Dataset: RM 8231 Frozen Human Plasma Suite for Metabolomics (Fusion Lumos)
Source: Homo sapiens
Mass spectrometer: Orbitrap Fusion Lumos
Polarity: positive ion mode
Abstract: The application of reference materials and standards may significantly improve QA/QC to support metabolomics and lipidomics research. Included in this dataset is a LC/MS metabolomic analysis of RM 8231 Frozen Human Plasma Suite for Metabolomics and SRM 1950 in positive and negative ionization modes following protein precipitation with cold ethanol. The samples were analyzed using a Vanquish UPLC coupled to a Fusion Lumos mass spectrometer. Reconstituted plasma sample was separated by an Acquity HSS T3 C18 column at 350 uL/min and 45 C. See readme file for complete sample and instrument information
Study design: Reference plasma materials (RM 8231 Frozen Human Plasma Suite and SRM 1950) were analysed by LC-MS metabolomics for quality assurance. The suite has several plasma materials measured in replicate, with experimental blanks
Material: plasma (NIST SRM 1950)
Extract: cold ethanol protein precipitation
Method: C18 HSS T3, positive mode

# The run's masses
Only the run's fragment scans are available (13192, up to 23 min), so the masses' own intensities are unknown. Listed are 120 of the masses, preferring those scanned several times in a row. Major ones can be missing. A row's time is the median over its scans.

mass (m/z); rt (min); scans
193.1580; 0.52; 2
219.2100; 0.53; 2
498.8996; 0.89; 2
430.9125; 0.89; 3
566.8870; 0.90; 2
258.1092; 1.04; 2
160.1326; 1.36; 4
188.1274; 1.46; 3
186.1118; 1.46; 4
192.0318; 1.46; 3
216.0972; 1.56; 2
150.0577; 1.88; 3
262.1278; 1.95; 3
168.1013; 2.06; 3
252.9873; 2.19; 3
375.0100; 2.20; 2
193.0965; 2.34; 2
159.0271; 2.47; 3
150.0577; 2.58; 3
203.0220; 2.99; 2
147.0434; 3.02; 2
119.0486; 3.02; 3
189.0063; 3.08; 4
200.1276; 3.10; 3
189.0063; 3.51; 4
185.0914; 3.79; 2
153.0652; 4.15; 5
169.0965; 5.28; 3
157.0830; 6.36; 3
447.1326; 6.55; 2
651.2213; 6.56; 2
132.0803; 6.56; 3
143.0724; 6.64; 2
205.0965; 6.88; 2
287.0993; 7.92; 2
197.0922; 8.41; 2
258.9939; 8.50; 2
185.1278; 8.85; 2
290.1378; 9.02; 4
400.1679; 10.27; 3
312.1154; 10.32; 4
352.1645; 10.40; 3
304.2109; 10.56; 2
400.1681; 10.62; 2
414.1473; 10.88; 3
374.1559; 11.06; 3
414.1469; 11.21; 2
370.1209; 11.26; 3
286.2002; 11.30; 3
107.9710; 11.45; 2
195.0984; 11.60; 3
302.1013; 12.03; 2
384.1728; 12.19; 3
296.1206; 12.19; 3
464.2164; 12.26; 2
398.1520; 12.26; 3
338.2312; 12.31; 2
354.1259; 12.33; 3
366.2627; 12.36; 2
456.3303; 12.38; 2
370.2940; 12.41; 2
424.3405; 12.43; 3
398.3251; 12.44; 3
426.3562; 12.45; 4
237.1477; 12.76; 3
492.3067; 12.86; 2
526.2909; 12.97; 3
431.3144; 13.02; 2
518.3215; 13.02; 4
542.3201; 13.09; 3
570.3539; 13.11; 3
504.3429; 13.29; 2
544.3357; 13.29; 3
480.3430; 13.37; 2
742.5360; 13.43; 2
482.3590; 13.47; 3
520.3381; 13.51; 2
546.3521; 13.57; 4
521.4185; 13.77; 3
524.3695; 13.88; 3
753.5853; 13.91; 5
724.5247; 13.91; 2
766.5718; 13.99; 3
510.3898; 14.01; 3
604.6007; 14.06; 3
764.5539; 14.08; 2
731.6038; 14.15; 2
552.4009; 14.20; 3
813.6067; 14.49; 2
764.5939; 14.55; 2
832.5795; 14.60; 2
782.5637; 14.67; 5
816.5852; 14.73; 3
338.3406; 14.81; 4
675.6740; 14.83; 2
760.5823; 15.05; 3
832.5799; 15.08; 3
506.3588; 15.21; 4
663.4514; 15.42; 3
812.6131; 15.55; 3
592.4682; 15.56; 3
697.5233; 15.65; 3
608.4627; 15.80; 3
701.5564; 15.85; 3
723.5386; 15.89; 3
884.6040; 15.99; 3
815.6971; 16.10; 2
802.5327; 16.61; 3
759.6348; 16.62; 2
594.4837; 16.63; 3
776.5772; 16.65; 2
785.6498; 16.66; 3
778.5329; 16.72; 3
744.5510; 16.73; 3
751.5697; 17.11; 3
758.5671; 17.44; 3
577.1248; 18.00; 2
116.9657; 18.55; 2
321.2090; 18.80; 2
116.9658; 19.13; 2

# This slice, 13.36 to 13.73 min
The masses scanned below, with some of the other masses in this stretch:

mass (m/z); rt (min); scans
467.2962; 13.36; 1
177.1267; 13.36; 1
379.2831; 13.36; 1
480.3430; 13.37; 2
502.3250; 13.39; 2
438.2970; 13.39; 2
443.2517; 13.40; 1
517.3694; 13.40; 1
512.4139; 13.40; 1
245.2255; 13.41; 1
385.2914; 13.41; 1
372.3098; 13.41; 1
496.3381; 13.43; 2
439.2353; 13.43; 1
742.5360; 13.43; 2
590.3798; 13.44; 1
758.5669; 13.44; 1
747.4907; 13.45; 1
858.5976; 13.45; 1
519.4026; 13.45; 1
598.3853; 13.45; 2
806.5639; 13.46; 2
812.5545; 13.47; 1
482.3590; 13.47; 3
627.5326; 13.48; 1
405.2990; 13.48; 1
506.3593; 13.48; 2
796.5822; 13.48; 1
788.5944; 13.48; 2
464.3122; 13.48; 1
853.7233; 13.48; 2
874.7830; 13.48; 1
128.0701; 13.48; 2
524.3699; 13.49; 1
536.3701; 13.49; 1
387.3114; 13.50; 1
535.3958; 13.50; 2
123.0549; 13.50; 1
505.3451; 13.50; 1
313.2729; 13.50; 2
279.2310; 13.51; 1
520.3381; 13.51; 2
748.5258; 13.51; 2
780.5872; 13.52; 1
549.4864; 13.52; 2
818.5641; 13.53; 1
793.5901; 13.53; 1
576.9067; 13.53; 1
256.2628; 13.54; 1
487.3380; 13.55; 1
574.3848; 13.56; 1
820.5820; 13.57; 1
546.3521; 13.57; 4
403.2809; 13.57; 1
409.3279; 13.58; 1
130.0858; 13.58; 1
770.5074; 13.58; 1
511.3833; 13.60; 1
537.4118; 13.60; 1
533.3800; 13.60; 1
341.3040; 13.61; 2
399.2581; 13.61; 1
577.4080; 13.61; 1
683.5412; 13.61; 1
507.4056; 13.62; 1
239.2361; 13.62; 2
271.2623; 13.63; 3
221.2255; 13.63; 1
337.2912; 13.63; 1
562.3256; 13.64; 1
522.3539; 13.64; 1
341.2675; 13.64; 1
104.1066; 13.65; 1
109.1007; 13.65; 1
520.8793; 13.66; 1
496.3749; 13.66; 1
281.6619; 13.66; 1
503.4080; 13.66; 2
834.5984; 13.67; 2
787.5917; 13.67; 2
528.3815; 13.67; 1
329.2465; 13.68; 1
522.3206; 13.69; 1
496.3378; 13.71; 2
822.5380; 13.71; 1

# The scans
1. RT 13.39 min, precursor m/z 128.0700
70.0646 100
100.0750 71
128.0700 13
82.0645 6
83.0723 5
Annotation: Composition C6H10NO2+; not identified further. Confidence 0.99.
Possible structures for C6H9NO2 [M+H]+ (probability):
- 5,6,7,7a-tetrahydro-3H-pyrrolo[1,2-c][1,3]oxazol-1-one, O=C1OCN2CCCC12: 0.21
- not listed: 0.79
Peaks:
- 128.0700 precursor
- 100.0750 C5H10NO+ loss of CO
- 82.0645 C5H8N+ loss of CH2O2
- 70.0646 C4H8N+ loss of C2H2O2

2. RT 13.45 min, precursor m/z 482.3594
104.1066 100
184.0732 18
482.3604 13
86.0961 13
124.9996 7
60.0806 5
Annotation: C24H52NO6P, seen as [M+H]+: LPC O-16:0. Belongs to ether lysophosphatidylcholine.
Peaks:
- 482.3604 precursor
- 124.9996 C2H6O4P+
- 104.1066 C5H14NO+
- 86.0961 C5H12N+
- 60.0806 C3H10N+

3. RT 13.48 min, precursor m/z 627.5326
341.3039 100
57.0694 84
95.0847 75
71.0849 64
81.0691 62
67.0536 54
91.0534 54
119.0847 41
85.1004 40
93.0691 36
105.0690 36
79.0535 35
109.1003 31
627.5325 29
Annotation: Ion formula probably C41H71O4+. Confidence 0.51.
Peaks:
- 627.5325 precursor
- 119.0847 C9H11+
- 109.1003 C8H13+
- 105.0690 C8H9+
- 95.0847 C7H11+
- 93.0691 C7H9+
- 91.0534 C7H7+
- 85.1004 C6H13+
- 81.0691 C6H9+
- 79.0535 C6H7+
- 71.0849 C5H11+
- 67.0536 C5H7+
- 57.0694 C4H9+

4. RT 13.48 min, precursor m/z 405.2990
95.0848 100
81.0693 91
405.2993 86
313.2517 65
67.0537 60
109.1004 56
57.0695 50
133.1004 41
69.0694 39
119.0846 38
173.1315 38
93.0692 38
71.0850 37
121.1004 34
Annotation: Ion C25H41O4+, likely [M+H]+ of C25H40O4; structure open. Confidence 0.90. Class: Glycerolipids.
Peaks:
- 405.2993 precursor
- 173.1315 C13H17+
- 133.1004 C10H13+
- 121.1004 C9H13+
- 119.0846 C9H11+
- 109.1004 C8H13+
- 95.0848 C7H11+
- 93.0692 C7H9+
- 81.0693 C6H9+
- 71.0850 C5H11+
- 69.0694 C5H9+
- 67.0537 C5H7+
- 57.0695 C4H9+

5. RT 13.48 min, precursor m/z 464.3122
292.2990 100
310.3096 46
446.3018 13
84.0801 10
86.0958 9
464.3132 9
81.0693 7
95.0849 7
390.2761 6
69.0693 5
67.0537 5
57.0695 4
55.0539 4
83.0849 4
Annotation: Composition C23H47NO6P+; not identified further.

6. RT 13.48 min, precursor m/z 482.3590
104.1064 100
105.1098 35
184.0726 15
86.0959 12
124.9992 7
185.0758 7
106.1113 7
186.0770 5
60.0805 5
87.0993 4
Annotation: Lipid LPC O-16:0 (C24H52NO6P, [M+H]+), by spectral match. Belongs to ether lysophosphatidylcholine.
Peaks:
- 184.0726 C5H15NO4P+
- 124.9992 C2H6O4P+
- 104.1064 C5H14NO+
- 86.0959 C5H12N+
- 60.0805 C3H10N+

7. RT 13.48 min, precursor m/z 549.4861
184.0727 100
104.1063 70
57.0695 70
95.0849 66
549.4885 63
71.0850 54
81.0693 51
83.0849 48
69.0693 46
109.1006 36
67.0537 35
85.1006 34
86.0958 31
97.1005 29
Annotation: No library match. No confident formula. Small ions: 109.1006 C8H13+, 104.1063 C5H14NO+, 97.1005 C7H13+, 95.0849 C7H11+, 86.0958 C5H12N+, 85.1006 C6H13+, 83.0849 C6H11+, 81.0693 C6H9+, 71.0850 C5H11+, 69.0693 C5H9+, 67.0537 C5H7+, 57.0695 C4H9+.

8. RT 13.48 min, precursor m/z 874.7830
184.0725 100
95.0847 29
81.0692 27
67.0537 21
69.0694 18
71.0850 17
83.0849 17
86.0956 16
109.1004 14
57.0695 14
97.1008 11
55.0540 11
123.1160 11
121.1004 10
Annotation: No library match. No confident formula. Small ions: 123.1160 C9H15+, 121.1004 C9H13+, 109.1004 C8H13+, 97.1008 C7H13+, 95.0847 C7H11+, 86.0956 C5H12N+, 83.0849 C6H11+, 81.0692 C6H9+, 71.0850 C5H11+, 69.0694 C5H9+, 67.0537 C5H7+, 57.0695 C4H9+, 55.0540 C4H7+.

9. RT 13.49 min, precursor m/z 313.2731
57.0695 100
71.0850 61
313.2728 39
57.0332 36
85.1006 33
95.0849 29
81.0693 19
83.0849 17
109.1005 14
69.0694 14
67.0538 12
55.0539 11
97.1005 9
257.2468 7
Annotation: Composition C19H37O3+; not identified further. Confidence 1.00. Class: Glycerolipids.
Peaks:
- 313.2728 precursor
- 109.1005 C8H13+
- 97.1005 C7H13+
- 95.0849 C7H11+
- 85.1006 C6H13+
- 83.0849 C6H11+
- 81.0693 C6H9+
- 71.0850 C5H11+
- 69.0694 C5H9+
- 67.0538 C5H7+
- 57.0695 C4H9+
- 57.0332 C3H5O+
- 55.0539 C4H7+

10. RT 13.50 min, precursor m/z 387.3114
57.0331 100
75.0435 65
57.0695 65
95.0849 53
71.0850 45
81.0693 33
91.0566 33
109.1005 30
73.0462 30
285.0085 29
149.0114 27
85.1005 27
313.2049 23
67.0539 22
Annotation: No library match. No confident formula. Small ions: 109.1005 C8H13+, 95.0849 C7H11+, 85.1005 C6H13+, 81.0693 C6H9+, 75.0435 C3H7O2+, 71.0850 C5H11+, 67.0539 C5H7+, 57.0695 C4H9+, 57.0331 C3H5O+.

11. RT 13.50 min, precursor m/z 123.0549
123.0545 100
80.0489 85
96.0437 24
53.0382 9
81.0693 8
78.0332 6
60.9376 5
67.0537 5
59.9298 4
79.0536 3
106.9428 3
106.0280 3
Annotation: Level 2: Nicotinamide | C6H6N2O | [M+H]+ | NC(=O)c1cccnc1 Alternative with the same formula: Isonicotinamide (NC(=O)c1ccncc1). Class: Pyridines and derivatives.
Peaks:
- 123.0545 precursor
- 106.0280 C6H4NO+ loss of NH3
- 96.0437 C5H6NO+ loss of HCN
- 80.0489 C5H6N+ loss of HNCO
- 78.0332 C5H4N+ loss of CH3NO
- 53.0382 C4H5+ loss of C2H2N2O

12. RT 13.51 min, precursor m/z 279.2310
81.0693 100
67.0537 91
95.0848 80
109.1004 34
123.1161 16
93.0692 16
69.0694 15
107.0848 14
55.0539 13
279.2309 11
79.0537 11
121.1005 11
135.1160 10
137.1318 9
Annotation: Composition C18H31O2+; not identified further. Confidence 1.00. Class: Fatty Acyls.
Peaks:
- 279.2309 precursor
- 137.1318 C10H17+ loss of C8H14O2
- 135.1160 C10H15+ loss of C8H16O2
- 123.1161 C9H15+ loss of C9H16O2
- 121.1005 C9H13+ loss of C9H18O2
- 109.1004 C8H13+ loss of C10H18O2
- 107.0848 C8H11+ loss of C10H20O2
- 95.0848 C7H11+ loss of C11H20O2
- 93.0692 C7H9+ loss of C11H22O2
- 81.0693 C6H9+ loss of C12H22O2
- 79.0537 C6H7+
- 69.0694 C5H9+
- 67.0537 C5H7+
- 55.0539 C4H7+

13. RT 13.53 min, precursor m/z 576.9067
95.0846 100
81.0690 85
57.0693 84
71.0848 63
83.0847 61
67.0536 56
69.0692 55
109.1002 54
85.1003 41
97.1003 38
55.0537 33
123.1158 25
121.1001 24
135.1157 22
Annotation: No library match. No confident formula. Small ions: 135.1157 C10H15+, 123.1158 C9H15+, 121.1001 C9H13+, 109.1002 C8H13+, 97.1003 C7H13+, 95.0846 C7H11+, 85.1003 C6H13+, 83.0847 C6H11+, 81.0690 C6H9+, 71.0848 C5H11+, 69.0692 C5H9+, 67.0536 C5H7+, 57.0693 C4H9+, 55.0537 C4H7+.

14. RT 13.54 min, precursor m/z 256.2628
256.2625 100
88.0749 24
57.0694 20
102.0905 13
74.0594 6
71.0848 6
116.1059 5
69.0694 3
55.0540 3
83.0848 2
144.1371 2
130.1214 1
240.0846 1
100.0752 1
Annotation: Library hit: Palmitamide; C16H33NO; [M+H]+; CCCCCCCCCCCCCCCC(N)=O. Branching and double-bond position are not determined by this spectrum. (Fatty Acyls).
Peaks:
- 256.2625 precursor
- 130.1214 C7H16NO+ loss of C9H18
- 116.1059 C6H14NO+ loss of C10H20
- 102.0905 C5H12NO+ loss of C11H22
- 100.0752 C5H10NO+ loss of C11H24
- 88.0749 C4H10NO+ loss of C12H24
- 83.0848 C6H11+ loss of C10H23NO
- 74.0594 C3H8NO+ loss of C13H26
- 71.0848 C5H11+ loss of C11H23NO
- 69.0694 C5H9+ loss of C11H25NO
- 57.0694 C4H9+ loss of C12H25NO
- 55.0540 C4H7+

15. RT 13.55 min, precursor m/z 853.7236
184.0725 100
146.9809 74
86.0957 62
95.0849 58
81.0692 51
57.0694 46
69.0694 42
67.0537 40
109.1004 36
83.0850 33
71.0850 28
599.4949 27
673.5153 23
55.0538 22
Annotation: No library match. No confident formula. Small ions: 109.1004 C8H13+, 95.0849 C7H11+, 86.0957 C5H12N+, 83.0850 C6H11+, 81.0692 C6H9+, 71.0850 C5H11+, 69.0694 C5H9+, 67.0537 C5H7+, 57.0694 C4H9+, 55.0538 C4H7+.

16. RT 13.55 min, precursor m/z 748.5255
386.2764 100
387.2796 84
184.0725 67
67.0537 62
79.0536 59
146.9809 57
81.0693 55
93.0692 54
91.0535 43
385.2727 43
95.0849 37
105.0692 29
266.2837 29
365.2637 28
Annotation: Ion formula probably C43H75NO7P+. Confidence 0.84. Class: Glycerophospholipids.
Peaks:
- 184.0725 C5H15NO4P+
- 105.0692 C8H9+
- 95.0849 C7H11+
- 93.0692 C7H9+
- 91.0535 C7H7+
- 81.0693 C6H9+
- 79.0536 C6H7+
- 67.0537 C5H7+

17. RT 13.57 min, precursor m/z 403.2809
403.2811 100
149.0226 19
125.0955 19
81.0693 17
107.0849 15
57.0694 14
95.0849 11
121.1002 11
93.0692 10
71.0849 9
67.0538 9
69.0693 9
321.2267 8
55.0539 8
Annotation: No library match. No confident formula. Small ions: 125.0955 C8H13O+, 121.1002 C9H13+, 107.0849 C8H11+, 95.0849 C7H11+, 93.0692 C7H9+, 81.0693 C6H9+, 71.0849 C5H11+, 69.0693 C5H9+, 67.0538 C5H7+, 57.0694 C4H9+, 55.0539 C4H7+.

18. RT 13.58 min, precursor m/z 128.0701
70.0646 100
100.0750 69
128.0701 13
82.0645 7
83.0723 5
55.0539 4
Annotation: Composition C6H10NO2+; not identified further. Confidence 0.99.
Possible structures for C6H9NO2 [M+H]+ (probability):
- 5,6,7,7a-tetrahydro-3H-pyrrolo[1,2-c][1,3]oxazol-1-one, O=C1OCN2CCCC12: 0.21
- not listed: 0.79
Peaks:
- 128.0701 precursor
- 100.0750 C5H10NO+ loss of CO
- 82.0645 C5H8N+ loss of CH2O2
- 70.0646 C4H8N+ loss of C2H2O2

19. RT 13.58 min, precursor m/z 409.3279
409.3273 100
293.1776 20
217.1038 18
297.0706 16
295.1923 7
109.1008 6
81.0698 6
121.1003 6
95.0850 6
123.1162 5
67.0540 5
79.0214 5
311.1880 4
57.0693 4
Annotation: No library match. No confident formula. Small ions: 123.1162 C9H15+, 121.1003 C9H13+, 109.1008 C8H13+, 95.0850 C7H11+, 81.0698 C6H9+, 67.0540 C5H7+, 57.0693 C4H9+.

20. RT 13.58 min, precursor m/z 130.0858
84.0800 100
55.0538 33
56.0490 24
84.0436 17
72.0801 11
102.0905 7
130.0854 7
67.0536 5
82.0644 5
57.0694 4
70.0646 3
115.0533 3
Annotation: Composition C6H12NO2+; not identified further. Confidence 1.00.
Peaks:
- 130.0854 precursor
- 102.0905 C5H12NO+ loss of CO
- 84.0800 C5H10N+ loss of CH2O2
- 84.0436 C4H6NO+ loss of C2H6O
- 82.0644 C5H8N+ loss of CH4O2
- 72.0801 C4H10N+ loss of C2H2O2
- 67.0536 C5H7+ loss of CH5NO2
- 56.0490 C3H6N+ loss of C3H6O2
- 55.0538 C4H7+ loss of C2H5NO2

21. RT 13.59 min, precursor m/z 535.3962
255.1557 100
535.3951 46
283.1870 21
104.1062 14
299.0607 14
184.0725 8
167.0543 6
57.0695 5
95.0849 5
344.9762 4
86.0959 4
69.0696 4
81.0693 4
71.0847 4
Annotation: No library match. No confident formula. Small ions: 104.1062 C5H14NO+, 57.0695 C4H9+.

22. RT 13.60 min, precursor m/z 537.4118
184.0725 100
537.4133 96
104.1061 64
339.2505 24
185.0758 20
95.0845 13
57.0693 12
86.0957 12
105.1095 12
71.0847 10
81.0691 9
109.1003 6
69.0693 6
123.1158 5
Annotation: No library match. No confident formula. Small ions: 123.1158 C9H15+, 109.1003 C8H13+, 104.1061 C5H14NO+, 95.0845 C7H11+, 86.0957 C5H12N+, 81.0691 C6H9+, 71.0847 C5H11+, 69.0693 C5H9+, 57.0693 C4H9+.

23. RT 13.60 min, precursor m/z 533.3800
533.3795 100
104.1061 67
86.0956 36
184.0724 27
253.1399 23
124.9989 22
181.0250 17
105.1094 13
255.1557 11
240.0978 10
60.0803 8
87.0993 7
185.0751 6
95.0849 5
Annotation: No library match. No confident formula. Small ions: 104.1061 C5H14NO+, 95.0849 C7H11+, 86.0956 C5H12N+, 60.0803 C3H10N+.

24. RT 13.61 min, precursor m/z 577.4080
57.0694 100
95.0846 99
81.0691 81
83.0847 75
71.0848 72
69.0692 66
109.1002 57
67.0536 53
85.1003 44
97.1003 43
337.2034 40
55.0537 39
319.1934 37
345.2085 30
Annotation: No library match. No confident formula. Small ions: 109.1002 C8H13+, 97.1003 C7H13+, 95.0846 C7H11+, 85.1003 C6H13+, 83.0847 C6H11+, 81.0691 C6H9+, 71.0848 C5H11+, 69.0692 C5H9+, 67.0536 C5H7+, 57.0694 C4H9+, 55.0537 C4H7+.

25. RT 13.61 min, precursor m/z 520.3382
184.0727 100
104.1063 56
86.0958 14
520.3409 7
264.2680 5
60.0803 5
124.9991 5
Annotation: LPC 18:2, C26H50NO7P, [M+H]+; lysophosphatidylcholine by its class-specific fragments.
Peaks:
- 520.3409 precursor
- 184.0727 C5H15NO4P+
- 124.9991 C2H6O4P+
- 104.1063 C5H14NO+
- 86.0958 C5H12N+
- 60.0803 C3H10N+

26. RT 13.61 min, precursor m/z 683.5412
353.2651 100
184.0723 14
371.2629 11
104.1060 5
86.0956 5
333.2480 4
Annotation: Ion formula probably C38H76NaO8+. This scan alone may not settle the call. Confidence 0.90.
Peaks:
- 353.2651 C21H37O4+

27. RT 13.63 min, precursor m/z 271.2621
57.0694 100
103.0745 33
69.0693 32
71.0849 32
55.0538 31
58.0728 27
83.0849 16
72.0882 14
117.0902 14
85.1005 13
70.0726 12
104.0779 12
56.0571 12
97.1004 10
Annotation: Ion C17H35O2+, likely [M+H]+ of C17H34O2; structure open. Confidence 0.93. Class: Fatty Acyls.
Possible structures for C17H34O2 [M+H]+ (probability):
- Methyl hexadecanoate, CCCCCCCCCCCCCCCC(=O)OC: 0.36
- not listed: 0.64
Peaks:
- 117.0902 C6H13O2+ loss of C11H22
- 103.0745 C5H11O2+ loss of C12H24
- 97.1004 C7H13+ loss of C10H22O2
- 85.1005 C6H13+ loss of C11H22O2
- 83.0849 C6H11+ loss of C11H24O2
- 71.0849 C5H11+
- 69.0693 C5H9+
- 57.0694 C4H9+
- 55.0538 C4H7+

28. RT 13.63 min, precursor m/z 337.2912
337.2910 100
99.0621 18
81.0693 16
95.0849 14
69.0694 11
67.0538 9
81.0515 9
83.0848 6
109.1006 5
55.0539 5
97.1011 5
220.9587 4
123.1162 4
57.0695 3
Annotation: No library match. No confident formula. Small ions: 123.1162 C9H15+, 109.1006 C8H13+, 97.1011 C7H13+, 95.0849 C7H11+, 83.0848 C6H11+, 81.0693 C6H9+, 69.0694 C5H9+, 67.0538 C5H7+, 57.0695 C4H9+, 55.0539 C4H7+.

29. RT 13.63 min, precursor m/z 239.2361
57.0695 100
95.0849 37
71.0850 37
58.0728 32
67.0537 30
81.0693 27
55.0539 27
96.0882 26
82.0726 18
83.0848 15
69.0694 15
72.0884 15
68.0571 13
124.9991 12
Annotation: Composition C16H31O+; not identified further. Confidence 1.00. Class: Fatty Acyls.
Peaks:
- 95.0849 C7H11+ loss of C9H20O
- 83.0848 C6H11+ loss of C10H20O
- 81.0693 C6H9+ loss of C10H22O
- 71.0850 C5H11+ loss of C11H20O
- 69.0694 C5H9+ loss of C11H22O
- 67.0537 C5H7+ loss of C11H24O
- 57.0695 C4H9+ loss of C12H22O
- 55.0539 C4H7+ loss of C12H24O

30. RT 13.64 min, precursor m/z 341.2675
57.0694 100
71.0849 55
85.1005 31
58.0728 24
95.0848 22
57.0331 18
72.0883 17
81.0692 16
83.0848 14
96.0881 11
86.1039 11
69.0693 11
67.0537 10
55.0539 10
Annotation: Ion formula probably C20H37O4+. This spectrum alone may not be enough to confirm it. Confidence 0.66.
Peaks:
- 95.0848 C7H11+
- 85.1005 C6H13+
- 83.0848 C6H11+
- 81.0692 C6H9+
- 71.0849 C5H11+
- 69.0693 C5H9+
- 67.0537 C5H7+
- 57.0694 C4H9+
- 57.0331 C3H5O+
- 55.0539 C4H7+

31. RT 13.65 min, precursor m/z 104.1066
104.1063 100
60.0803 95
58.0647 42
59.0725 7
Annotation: Composition C5H14NO+; not identified further. Confidence 1.00. Class: Organonitrogen compounds. Possibly formed in the source.
Peaks:
- 104.1063 precursor
- 60.0803 C3H10N+ loss of C2H4O
- 58.0647 C3H8N+ loss of C2H6O

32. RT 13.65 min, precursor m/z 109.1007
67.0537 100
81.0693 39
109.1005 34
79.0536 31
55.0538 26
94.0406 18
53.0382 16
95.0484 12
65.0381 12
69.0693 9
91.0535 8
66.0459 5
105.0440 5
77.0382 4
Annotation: Composition C8H13+; not identified further. Confidence 1.00.
Peaks:
- 109.1005 precursor
- 81.0693 C6H9+ loss of C2H4
- 79.0536 C6H7+ loss of C2H6
- 69.0693 C5H9+ loss of C3H4
- 67.0537 C5H7+ loss of C3H6
- 65.0381 C5H5+ loss of C3H8
- 55.0538 C4H7+ loss of C4H6
- 53.0382 C4H5+ loss of C4H8

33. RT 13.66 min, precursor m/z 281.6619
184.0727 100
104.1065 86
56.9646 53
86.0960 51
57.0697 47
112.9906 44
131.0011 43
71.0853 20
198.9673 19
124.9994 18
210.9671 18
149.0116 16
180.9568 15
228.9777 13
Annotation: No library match. No confident formula. Small ions: 71.0853 C5H11+, 57.0697 C4H9+.

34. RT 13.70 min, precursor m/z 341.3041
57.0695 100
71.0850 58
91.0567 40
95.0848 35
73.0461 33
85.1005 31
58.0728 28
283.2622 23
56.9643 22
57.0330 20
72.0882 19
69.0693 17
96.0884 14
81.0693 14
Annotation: Composition C21H41O3+; not identified further. Confidence 1.00. Class: Glycerolipids. Possibly formed in the source.
Peaks:
- 283.2622 C18H35O2+ loss of C3H6O
- 95.0848 C7H11+
- 85.1005 C6H13+
- 81.0693 C6H9+
- 71.0850 C5H11+
- 69.0693 C5H9+
- 57.0695 C4H9+
- 57.0330 C3H5O+

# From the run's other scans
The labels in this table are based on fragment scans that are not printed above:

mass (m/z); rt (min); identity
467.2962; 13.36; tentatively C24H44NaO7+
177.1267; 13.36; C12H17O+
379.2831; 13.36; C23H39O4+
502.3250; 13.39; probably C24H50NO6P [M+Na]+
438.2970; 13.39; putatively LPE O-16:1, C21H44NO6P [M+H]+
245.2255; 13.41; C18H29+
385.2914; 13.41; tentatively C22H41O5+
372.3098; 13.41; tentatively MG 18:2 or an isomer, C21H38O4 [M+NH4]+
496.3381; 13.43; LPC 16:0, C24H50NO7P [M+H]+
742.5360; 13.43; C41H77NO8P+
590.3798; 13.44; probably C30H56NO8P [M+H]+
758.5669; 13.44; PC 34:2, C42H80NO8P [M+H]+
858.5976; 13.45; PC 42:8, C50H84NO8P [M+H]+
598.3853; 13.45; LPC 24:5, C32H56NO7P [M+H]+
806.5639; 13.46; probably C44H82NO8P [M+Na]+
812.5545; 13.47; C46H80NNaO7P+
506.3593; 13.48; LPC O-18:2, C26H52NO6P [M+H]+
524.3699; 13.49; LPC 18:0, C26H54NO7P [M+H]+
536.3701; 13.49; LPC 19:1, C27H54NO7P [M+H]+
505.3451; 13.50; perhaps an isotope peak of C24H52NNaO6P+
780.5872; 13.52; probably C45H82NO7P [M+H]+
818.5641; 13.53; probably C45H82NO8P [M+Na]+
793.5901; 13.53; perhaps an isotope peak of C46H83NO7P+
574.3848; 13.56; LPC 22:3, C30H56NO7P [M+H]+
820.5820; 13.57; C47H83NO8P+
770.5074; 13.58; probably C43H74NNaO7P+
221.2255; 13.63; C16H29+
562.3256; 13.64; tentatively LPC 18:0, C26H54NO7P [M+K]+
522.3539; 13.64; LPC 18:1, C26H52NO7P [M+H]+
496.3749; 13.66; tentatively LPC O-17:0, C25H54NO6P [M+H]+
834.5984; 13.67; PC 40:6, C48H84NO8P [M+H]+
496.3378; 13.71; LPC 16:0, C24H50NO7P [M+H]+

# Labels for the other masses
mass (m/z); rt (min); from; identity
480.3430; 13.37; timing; probably [M+H]+ of the molecule that gives 502.3250 (C24H50NO6P)
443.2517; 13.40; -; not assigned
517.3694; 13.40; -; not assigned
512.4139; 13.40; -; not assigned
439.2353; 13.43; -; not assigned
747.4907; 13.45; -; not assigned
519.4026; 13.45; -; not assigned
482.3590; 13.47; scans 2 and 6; putatively LPC O-16:0, C24H52NO6P [M+H]+
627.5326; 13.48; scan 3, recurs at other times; tentatively C41H71O4+ (perhaps background, or a peak's tail)
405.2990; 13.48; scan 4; probably C25H40O4 [M+H]+
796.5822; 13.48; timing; probably [M+H]+ of the molecule that gives 818.5641 (C45H82NO8P)
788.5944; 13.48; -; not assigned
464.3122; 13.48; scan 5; probably C23H47NO6P+
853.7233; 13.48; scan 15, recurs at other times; not assigned (perhaps background, or a peak's tail)
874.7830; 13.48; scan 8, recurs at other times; not assigned (perhaps background, or a peak's tail)
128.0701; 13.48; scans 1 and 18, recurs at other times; C6H10NO2+ (perhaps background, or a peak's tail)
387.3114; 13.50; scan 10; not assigned
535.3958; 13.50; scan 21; not assigned
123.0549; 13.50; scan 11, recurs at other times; putatively Nicotinamide or an isomer, C6H6N2O [M+H]+ (perhaps background, or a peak's tail)
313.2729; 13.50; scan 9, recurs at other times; C19H37O3+ (perhaps background, or a peak's tail)
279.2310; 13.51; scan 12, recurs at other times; C18H31O2+ (perhaps background, or a peak's tail)
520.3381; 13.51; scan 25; LPC 18:2, C26H50NO7P [M+H]+
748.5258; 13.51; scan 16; tentatively C43H75NO7P+
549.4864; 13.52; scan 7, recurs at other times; not assigned (perhaps background, or a peak's tail)
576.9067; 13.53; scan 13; not assigned
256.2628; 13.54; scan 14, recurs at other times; putatively Palmitamide or an isomer, C16H33NO [M+H]+, usually a lab contaminant (perhaps background, or a peak's tail)
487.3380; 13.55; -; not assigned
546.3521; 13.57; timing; probably [M+Na]+ of the molecule that gives 562.3256 (tentatively LPC 18:0)
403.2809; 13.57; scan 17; not assigned
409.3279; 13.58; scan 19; not assigned
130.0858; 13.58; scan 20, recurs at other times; C6H12NO2+ (perhaps background, or a peak's tail)
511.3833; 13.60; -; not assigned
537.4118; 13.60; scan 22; not assigned
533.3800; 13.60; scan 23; not assigned
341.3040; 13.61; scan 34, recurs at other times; C21H41O3+ (perhaps background, or a peak's tail)
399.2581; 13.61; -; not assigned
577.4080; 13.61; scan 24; not assigned
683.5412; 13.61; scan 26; tentatively C38H76NaO8+
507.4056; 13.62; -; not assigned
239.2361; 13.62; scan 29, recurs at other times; C16H31O+ (perhaps background, or a peak's tail)
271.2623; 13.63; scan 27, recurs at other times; probably C17H34O2 [M+H]+ (perhaps background, or a peak's tail)
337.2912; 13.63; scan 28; not assigned
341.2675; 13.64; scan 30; tentatively C20H37O4+
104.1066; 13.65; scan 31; C5H14NO+
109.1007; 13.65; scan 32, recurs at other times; C8H13+ (perhaps background, or a peak's tail)
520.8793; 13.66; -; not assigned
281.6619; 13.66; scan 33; not assigned
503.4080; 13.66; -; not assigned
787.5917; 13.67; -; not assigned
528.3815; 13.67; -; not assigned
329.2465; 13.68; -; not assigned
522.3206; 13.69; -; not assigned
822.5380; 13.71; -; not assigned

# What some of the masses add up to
- At 13.39 min, 2 masses probably come from one molecule, C24H50NO6P: 502.3250 [M+Na]+ and 480.3430 [M+H]+.
- At 13.53 min, 2 masses probably come from one molecule, C45H82NO8P: 818.5641 [M+Na]+ and 796.5822 [M+H]+.
- At 13.64 min, 2 masses probably come from one molecule, tentatively LPC 18:0 (C26H54NO7P): 562.3256 [M+K]+ and 546.3521 [M+Na]+.